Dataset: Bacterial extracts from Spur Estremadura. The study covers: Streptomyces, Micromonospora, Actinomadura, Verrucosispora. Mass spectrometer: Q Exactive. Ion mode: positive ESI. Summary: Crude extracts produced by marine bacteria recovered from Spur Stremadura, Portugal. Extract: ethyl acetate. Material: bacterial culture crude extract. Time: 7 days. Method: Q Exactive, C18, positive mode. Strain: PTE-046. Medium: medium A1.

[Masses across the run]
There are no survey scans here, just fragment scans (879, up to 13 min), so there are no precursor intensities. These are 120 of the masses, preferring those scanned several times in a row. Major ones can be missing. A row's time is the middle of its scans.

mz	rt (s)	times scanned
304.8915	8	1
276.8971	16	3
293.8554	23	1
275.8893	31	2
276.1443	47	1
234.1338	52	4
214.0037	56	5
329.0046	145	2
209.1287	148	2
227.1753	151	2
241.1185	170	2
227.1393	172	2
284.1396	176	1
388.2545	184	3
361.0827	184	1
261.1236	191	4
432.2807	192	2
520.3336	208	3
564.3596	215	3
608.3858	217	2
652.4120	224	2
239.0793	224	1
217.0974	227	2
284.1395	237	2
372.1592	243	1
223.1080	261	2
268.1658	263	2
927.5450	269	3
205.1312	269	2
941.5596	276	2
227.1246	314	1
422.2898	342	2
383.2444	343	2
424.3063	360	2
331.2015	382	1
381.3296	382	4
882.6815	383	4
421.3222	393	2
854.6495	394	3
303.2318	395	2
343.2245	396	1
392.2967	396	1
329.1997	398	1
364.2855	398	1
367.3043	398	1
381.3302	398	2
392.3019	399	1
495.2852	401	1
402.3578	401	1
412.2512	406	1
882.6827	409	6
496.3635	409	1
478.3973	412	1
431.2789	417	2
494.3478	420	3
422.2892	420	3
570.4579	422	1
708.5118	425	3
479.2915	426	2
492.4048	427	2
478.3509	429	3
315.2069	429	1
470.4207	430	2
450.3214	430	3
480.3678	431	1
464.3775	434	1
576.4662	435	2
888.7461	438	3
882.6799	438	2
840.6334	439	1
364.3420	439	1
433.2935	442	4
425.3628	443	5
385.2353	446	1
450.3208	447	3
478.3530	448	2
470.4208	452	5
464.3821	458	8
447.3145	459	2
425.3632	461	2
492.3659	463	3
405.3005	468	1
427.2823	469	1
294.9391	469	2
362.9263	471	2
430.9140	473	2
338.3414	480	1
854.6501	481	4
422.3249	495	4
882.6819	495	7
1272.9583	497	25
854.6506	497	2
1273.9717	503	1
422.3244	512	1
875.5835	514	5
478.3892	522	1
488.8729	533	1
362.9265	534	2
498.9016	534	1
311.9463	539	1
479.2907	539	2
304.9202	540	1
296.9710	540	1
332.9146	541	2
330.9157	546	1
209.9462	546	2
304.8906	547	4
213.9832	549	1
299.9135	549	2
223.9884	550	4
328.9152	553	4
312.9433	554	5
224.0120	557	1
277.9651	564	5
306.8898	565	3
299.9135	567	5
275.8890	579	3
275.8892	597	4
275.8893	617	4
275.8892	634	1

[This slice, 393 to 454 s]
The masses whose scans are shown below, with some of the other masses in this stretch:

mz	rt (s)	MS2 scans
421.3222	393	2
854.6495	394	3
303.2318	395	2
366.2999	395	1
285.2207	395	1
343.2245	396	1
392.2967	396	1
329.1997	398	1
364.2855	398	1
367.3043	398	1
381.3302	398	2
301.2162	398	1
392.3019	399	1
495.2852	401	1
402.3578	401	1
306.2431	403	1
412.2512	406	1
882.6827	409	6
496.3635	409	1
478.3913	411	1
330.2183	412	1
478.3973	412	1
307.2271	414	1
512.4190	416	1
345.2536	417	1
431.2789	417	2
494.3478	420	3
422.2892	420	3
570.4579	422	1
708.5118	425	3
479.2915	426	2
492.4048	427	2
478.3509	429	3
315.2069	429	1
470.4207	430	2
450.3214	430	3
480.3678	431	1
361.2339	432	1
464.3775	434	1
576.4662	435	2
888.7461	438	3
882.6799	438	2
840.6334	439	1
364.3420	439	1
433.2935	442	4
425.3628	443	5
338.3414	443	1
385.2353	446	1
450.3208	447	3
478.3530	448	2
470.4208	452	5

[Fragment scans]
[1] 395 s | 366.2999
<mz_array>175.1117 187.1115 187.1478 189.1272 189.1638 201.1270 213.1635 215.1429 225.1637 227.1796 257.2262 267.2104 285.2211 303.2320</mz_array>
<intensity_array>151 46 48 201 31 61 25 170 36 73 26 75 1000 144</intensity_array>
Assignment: Ion formula probably C22H40NO3+. (p = 0.82).
Annotated peaks: 303.2320 C20H31O2+; 285.2211 C20H29O+; 267.2104 C20H27+; 201.1270 C14H17O+; 189.1272 C13H17O+; 187.1478 C14H19+; 187.1115 C13H15O+; 175.1117 C12H15O+

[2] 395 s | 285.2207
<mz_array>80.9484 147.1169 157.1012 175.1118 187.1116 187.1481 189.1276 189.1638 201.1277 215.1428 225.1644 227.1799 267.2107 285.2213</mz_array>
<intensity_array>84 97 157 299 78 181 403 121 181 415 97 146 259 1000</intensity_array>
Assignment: The ion is C20H29O+. (p = 0.99).
Annotated peaks: 285.2213 precursor; 267.2107 C20H27+ (H2O lost); 227.1799 C17H23+ (C3H6O lost); 225.1644 C17H21+ (C3H8O lost); 215.1428 C15H19O+ (C5H10 lost); 201.1277 C14H17O+ (C6H12 lost); 189.1638 C14H21+ (C6H8O lost); 189.1276 C13H17O+ (C7H12 lost); 187.1481 C14H19+ (C6H10O lost); 187.1116 C13H15O+ (C7H14 lost); 175.1118 C12H15O+; 157.1012 C12H13+; 147.1169 C11H15+

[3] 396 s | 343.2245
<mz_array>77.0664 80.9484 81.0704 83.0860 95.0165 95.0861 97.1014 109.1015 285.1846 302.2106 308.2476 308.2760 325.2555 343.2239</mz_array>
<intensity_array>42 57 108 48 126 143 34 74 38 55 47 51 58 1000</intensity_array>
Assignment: Ion formula probably C20H32NaO3+.

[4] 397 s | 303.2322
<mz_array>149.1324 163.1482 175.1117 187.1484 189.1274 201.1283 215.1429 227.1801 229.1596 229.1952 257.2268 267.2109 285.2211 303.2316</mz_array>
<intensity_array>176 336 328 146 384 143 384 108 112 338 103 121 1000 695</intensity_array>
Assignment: The ion is C20H31O2+. (p = 1.00).
Annotated peaks: 303.2316 precursor; 285.2211 C20H29O+ (H2O lost); 267.2109 C20H27+ (2 H2O lost); 257.2268 C19H29+ (CH2O2 lost); 229.1952 C17H25+ (C3H6O2 lost); 229.1596 C16H21O+ (C4H10O lost); 227.1801 C17H23+ (C3H8O2 lost); 215.1429 C15H19O+ (C5H12O lost); 201.1283 C14H17O+; 189.1274 C13H17O+; 187.1484 C14H19+; 175.1117 C12H15O+; 163.1482 C12H19+; 149.1324 C11H17+

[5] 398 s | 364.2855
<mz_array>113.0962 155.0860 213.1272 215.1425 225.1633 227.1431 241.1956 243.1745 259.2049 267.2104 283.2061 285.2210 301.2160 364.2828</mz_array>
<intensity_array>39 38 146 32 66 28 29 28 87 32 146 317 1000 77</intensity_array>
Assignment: The ion is C22H38NO3+. (p = 0.94).
Annotated peaks: 364.2828 precursor; 301.2160 C20H29O2+; 285.2210 C20H29O+; 283.2061 C20H27O+

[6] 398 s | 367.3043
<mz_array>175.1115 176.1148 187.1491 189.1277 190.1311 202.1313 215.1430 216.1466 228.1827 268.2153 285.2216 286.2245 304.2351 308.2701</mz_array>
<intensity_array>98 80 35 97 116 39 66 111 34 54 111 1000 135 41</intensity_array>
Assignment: Ion formula probably C22H40NO3+. What was isolated is the M+1 isotope of that ion.

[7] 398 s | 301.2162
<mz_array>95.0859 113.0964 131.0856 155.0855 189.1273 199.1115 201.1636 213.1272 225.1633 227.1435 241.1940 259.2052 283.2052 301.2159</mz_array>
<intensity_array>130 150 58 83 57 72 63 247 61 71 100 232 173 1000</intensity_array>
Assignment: The ion is C20H29O2+. (p = 0.99).
Annotated peaks: 301.2159 precursor; 283.2052 C20H27O+ (H2O lost); 259.2052 C18H27O+ (C2H2O lost); 227.1435 C16H19O+ (C4H10O lost); 225.1633 C17H21+ (C3H8O2 lost); 213.1272 C15H17O+ (C5H12O lost); 201.1636 C15H21+; 199.1115 C14H15O+; 189.1273 C13H17O+; 155.0855 C12H11+; 131.0856 C10H11+; 113.0964 C7H13O+; 95.0859 C7H11+

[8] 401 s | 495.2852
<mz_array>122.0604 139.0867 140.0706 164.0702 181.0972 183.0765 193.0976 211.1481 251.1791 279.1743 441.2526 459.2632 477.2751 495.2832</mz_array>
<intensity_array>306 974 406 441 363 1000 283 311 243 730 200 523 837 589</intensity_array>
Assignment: Level 2: C29H38N2O5 | [M+H]+ | CCC1C(C)CC2C3CC4=CCC(=O)c5c(O)[nH]c(c5O)CCCNC(=O)C=CCC4C3C3OC3C12.
Annotated peaks: 495.2832 precursor; 477.2751 C29H37N2O4+ (H2O lost); 441.2526 C26H35NO5+•; 279.1743 C20H23O+; 251.1791 C19H23+; 211.1481 C16H19+; 193.0976 C10H13N2O2+; 183.0765 C8H11N2O3+; 181.0972 C9H13N2O2+; 164.0702 C9H10NO2+; 140.0706 C7H10NO2+; 139.0867 C7H11N2O+; 122.0604 C7H8NO+

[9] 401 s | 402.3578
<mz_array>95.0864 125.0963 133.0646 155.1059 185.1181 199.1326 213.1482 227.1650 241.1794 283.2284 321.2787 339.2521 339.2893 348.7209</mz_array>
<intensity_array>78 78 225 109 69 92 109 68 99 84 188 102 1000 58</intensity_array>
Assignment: Ion formula probably C23H48NO4+. (p = 0.82).
Annotated peaks: 339.2893 C21H39O3+; 321.2787 C21H37O2+; 213.1482 C12H21O3+; 199.1326 C11H19O3+; 185.1181 C10H17O3+; 133.0646 C9H9O+; 125.0963 C8H13O+; 95.0864 C7H11+
Ranked candidates for C23H44O4 [M+NH4]+: diethyl 2-hexadecylpropanedioate, CCCCCCCCCCCCCCCCC(C(=O)OCC)C(=O)OCC: 39%; diethyl 3-methyloctadecanedioate, CCOC(=O)CCCCCCCCCCCCCCC(C)CC(=O)OCC: 4%; other: 57%

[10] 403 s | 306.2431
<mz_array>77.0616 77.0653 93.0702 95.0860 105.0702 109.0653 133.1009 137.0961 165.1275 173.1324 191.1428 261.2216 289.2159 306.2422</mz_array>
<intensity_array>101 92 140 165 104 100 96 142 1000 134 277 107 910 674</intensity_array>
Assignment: Ion formula probably C19H32NO2+. (p = 0.90).
Annotated peaks: 306.2422 precursor; 289.2159 C19H29O2+ (NH3 lost); 261.2216 C18H29O+ (CH3NO lost); 191.1428 C13H19O+; 173.1324 C13H17+; 165.1275 C11H17O+; 137.0961 C9H13O+; 133.1009 C10H13+; 109.0653 C7H9O+; 105.0702 C8H9+; 95.0860 C7H11+; 93.0702 C7H9+

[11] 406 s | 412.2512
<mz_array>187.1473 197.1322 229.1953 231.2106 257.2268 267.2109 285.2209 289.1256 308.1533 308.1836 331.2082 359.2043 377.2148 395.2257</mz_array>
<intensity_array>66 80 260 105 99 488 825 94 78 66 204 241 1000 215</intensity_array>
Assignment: Ion formula probably C22H38NO4S+. (p = 0.57).
Annotated peaks: 395.2257 C22H35O4S+ (NH3 lost); 377.2148 C22H33O3S+ (H2O + NH3 lost); 359.2043 C22H31O2S+ (2 H2O + NH3 lost); 285.2209 C20H29O+; 267.2109 C20H27+; 257.2268 C19H29+; 231.2106 C17H27+; 229.1953 C17H25+; 197.1322 C15H17+

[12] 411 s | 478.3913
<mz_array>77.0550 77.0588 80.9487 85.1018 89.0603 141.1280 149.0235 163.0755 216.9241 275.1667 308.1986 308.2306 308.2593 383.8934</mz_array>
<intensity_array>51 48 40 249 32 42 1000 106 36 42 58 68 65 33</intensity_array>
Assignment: Ion formula probably C29H52NO4+. A better scan would help confirm this. (p = 0.88).
Annotated peaks: 308.2593 C19H34NO2+; 163.0755 C10H11O2+; 149.0235 C8H5O3+; 141.1280 C9H17O+; 85.1018 C6H13+

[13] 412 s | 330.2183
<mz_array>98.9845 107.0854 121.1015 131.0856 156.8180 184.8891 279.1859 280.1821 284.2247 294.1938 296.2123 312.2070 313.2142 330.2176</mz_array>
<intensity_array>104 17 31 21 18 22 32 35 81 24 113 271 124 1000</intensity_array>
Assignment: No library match. Formula candidates: C19H28N3O2+ 0.60. Top candidate: [M+H]+ of C19H27N3O2. Assuming C19H28N3O2+: assigned product ions: 312.2070 C19H26N3O+, 280.1821 C18H22N3+, 131.0856 C10H11+, 121.1015 C9H13+, 107.0854 C8H11+.

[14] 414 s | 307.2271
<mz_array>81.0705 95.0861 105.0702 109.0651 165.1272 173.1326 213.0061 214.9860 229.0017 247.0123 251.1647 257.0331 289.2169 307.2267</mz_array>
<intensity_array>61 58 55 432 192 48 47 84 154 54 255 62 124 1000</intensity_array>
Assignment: The ion is C19H31O3+. (p = 1.00).
Annotated peaks: 307.2267 precursor; 289.2169 C19H29O2+ (H2O lost); 251.1647 C15H23O3+ (C4H8 lost); 173.1326 C13H17+; 165.1272 C11H17O+; 109.0651 C7H9O+; 105.0702 C8H9+; 95.0861 C7H11+; 81.0705 C6H9+

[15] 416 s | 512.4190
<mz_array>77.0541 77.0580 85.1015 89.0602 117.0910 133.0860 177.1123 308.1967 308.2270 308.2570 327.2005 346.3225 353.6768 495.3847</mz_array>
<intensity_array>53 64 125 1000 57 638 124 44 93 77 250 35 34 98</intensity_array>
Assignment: Likely formula C26H54O8 ([M+NH4]+, ion C26H58NO8+). (p = 0.93). Likely class: Organooxygen compounds.
Annotated peaks: 177.1123 C8H17O4+; 133.0860 C6H13O3+; 117.0910 C6H13O2+; 89.0602 C4H9O2+; 85.1015 C6H13+

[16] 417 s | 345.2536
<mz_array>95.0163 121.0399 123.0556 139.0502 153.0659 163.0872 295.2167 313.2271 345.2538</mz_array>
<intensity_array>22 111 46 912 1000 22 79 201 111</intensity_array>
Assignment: Ion formula probably C21H33N2O2+. (p = 0.62).
Annotated peaks: 345.2538 precursor; 313.2271 C20H29N2O+ (CH4O lost); 295.2167 C20H27N2+; 153.0659 C7H9N2O2+; 139.0502 C6H7N2O2+; 123.0556 C6H7N2O+; 121.0399 C6H5N2O+

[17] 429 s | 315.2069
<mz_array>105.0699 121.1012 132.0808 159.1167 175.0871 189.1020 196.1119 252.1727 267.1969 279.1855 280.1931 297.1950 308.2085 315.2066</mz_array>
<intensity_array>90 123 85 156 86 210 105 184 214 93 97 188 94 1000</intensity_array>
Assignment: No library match. No confident formula. Precursor loses 2 H2O to 279.1855. Fragments with one fitting formula: 159.1167 C12H15+, 132.0808 C9H10N+, 121.1012 C9H13+, 105.0699 C8H9+.

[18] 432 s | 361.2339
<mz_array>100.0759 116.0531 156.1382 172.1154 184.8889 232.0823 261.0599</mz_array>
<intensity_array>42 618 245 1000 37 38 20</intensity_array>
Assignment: Ion formula probably C18H37N2OS2+. (p = 0.57).
Annotated peaks: 172.1154 C9H18NS+; 156.1382 C9H18NO+; 116.0531 C5H10NS+; 100.0759 C5H10NO+
Ranked candidates for C18H36N2OS2 [M+H]+: CCCCN(CCCC)C(=S)OC(=S)N(CCCC)CCCC (in silico): 14%; other: 86%

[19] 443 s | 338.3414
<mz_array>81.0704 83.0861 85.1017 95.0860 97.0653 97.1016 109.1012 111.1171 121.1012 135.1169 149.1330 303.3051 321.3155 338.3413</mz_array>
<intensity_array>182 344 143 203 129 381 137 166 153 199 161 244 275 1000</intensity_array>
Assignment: The ion is C22H44NO+. (p = 1.00). Likely class: Fatty Acyls.
Annotated peaks: 338.3413 precursor; 321.3155 C22H41O+ (NH3 lost); 303.3051 C22H39+ (H2O + NH3 lost); 149.1330 C11H17+; 135.1169 C10H15+; 121.1012 C9H13+; 111.1171 C8H15+; 109.1012 C8H13+; 97.1016 C7H13+; 97.0653 C6H9O+; 95.0860 C7H11+; 85.1017 C6H13+; 83.0861 C6H11+; 81.0704 C6H9+

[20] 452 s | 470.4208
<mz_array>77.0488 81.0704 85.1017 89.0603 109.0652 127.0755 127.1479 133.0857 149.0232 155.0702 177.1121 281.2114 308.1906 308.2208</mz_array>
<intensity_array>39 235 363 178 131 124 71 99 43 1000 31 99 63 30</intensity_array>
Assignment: The ion is C28H56NO4+. (p = 1.00).
Annotated peaks: 155.0702 C8H11O3+; 127.1479 C9H19+; 127.0755 C7H11O2+; 109.0652 C7H9O+; 85.1017 C6H13+; 81.0704 C6H9+

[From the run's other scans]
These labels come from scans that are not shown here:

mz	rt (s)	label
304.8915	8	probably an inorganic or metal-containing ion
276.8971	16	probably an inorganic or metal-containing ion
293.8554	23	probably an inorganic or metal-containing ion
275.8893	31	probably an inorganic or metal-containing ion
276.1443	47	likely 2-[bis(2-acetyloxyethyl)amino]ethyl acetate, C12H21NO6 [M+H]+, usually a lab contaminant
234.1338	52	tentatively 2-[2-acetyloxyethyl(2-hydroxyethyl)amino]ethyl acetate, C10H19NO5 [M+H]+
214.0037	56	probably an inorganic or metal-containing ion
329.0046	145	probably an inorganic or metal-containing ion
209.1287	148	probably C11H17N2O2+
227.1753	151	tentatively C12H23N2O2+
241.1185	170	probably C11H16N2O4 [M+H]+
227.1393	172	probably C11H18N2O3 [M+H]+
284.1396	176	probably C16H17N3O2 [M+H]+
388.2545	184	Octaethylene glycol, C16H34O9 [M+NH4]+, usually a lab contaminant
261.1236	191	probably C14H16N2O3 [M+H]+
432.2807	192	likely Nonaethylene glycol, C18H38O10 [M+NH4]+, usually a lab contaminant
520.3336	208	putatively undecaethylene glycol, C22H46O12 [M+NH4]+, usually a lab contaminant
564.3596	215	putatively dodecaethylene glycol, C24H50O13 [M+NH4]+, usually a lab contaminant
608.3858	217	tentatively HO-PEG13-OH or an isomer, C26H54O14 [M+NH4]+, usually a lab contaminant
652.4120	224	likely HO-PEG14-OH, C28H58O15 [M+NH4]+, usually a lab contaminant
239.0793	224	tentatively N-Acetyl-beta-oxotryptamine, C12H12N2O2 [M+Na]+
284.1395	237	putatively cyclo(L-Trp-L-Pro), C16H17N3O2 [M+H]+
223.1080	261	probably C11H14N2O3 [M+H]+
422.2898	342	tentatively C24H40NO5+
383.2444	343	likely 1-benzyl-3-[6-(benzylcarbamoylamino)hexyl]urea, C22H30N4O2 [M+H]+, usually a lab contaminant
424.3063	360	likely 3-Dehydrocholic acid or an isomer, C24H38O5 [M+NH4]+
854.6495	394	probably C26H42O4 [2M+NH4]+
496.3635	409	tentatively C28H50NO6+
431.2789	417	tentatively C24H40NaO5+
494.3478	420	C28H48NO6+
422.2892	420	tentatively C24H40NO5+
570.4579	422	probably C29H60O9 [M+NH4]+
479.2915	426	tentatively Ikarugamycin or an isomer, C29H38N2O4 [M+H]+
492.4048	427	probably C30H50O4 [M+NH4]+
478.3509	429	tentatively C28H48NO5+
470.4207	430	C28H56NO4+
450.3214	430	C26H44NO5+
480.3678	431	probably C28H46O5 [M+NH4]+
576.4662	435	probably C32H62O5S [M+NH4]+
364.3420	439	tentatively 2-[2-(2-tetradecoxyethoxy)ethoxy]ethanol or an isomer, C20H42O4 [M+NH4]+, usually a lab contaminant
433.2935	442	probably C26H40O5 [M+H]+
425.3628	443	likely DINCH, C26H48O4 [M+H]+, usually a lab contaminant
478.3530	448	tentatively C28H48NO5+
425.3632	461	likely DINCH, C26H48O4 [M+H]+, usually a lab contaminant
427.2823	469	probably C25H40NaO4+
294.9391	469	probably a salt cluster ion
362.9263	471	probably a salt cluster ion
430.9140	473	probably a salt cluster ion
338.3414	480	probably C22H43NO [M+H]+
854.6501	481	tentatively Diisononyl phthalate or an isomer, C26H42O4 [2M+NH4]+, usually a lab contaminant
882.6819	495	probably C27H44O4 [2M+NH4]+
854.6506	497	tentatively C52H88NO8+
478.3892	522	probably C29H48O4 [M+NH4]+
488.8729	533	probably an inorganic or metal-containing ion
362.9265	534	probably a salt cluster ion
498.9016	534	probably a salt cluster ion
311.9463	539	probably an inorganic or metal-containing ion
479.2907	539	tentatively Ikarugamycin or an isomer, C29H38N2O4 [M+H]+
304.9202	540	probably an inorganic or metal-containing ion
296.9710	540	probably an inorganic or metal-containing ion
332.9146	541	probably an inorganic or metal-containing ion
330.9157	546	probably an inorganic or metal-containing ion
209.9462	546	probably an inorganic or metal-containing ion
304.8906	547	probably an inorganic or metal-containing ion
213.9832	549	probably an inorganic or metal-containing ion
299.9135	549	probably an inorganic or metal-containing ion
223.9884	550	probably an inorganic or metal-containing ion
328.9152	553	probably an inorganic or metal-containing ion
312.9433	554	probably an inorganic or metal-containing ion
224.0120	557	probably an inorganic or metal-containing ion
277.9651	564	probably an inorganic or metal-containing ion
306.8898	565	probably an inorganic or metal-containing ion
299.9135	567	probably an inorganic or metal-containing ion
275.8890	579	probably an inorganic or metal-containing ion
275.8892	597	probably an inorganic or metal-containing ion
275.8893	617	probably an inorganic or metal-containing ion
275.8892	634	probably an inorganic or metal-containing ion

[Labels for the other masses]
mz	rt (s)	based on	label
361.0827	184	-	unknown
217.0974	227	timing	probably [M+H]+ of the molecule that gives 239.0793 (tentatively N-Acetyl-beta-oxotryptamine)
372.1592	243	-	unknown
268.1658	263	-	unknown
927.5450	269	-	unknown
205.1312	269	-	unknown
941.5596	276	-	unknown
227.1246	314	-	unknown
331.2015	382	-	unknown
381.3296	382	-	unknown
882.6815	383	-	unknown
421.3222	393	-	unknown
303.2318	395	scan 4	C20H31O2+
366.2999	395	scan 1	tentatively C22H40NO3+
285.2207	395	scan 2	C20H29O+
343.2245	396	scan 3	tentatively C20H32NaO3+
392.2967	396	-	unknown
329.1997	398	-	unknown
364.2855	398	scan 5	C22H38NO3+
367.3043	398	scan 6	perhaps an isotope peak of C22H40NO3+
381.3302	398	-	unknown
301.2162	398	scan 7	C20H29O2+
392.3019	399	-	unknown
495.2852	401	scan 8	putatively CCC1C(C)CC2C3CC4=CCC(=O)c5c(O)[nH]c(c5O)CCCNC(=O)C=CCC4C3C3OC3C12, C29H38N2O5 [M+H]+
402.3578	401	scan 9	tentatively C23H48NO4+
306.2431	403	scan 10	tentatively C19H32NO2+
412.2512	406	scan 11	tentatively C22H38NO4S+
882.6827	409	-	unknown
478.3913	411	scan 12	tentatively C29H52NO4+
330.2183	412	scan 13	unknown
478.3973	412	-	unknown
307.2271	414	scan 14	C19H31O3+
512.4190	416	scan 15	probably C26H54O8 [M+NH4]+
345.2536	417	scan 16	tentatively C21H33N2O2+
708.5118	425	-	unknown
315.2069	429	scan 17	unknown
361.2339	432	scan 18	tentatively C18H37N2OS2+
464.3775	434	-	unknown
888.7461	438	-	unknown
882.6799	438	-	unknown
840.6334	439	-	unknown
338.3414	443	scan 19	C22H44NO+
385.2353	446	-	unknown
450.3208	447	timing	probably [M+NH4]+ of the molecule that gives 433.2935 (C26H40O5)
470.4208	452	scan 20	C28H56NO4+
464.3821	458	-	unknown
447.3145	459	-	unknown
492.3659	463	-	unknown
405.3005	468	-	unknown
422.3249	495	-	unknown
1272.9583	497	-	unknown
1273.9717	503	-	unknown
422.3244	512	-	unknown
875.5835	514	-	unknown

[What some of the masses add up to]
- At 224 s, 2 masses probably come from one molecule, tentatively N-Acetyl-beta-oxotryptamine (C12H12N2O2): 239.0793 [M+Na]+ and 217.0974 [M+H]+.
- At 442 s, 2 masses probably come from one molecule, C26H40O5: 433.2935 [M+H]+ and 450.3208 [M+NH4]+.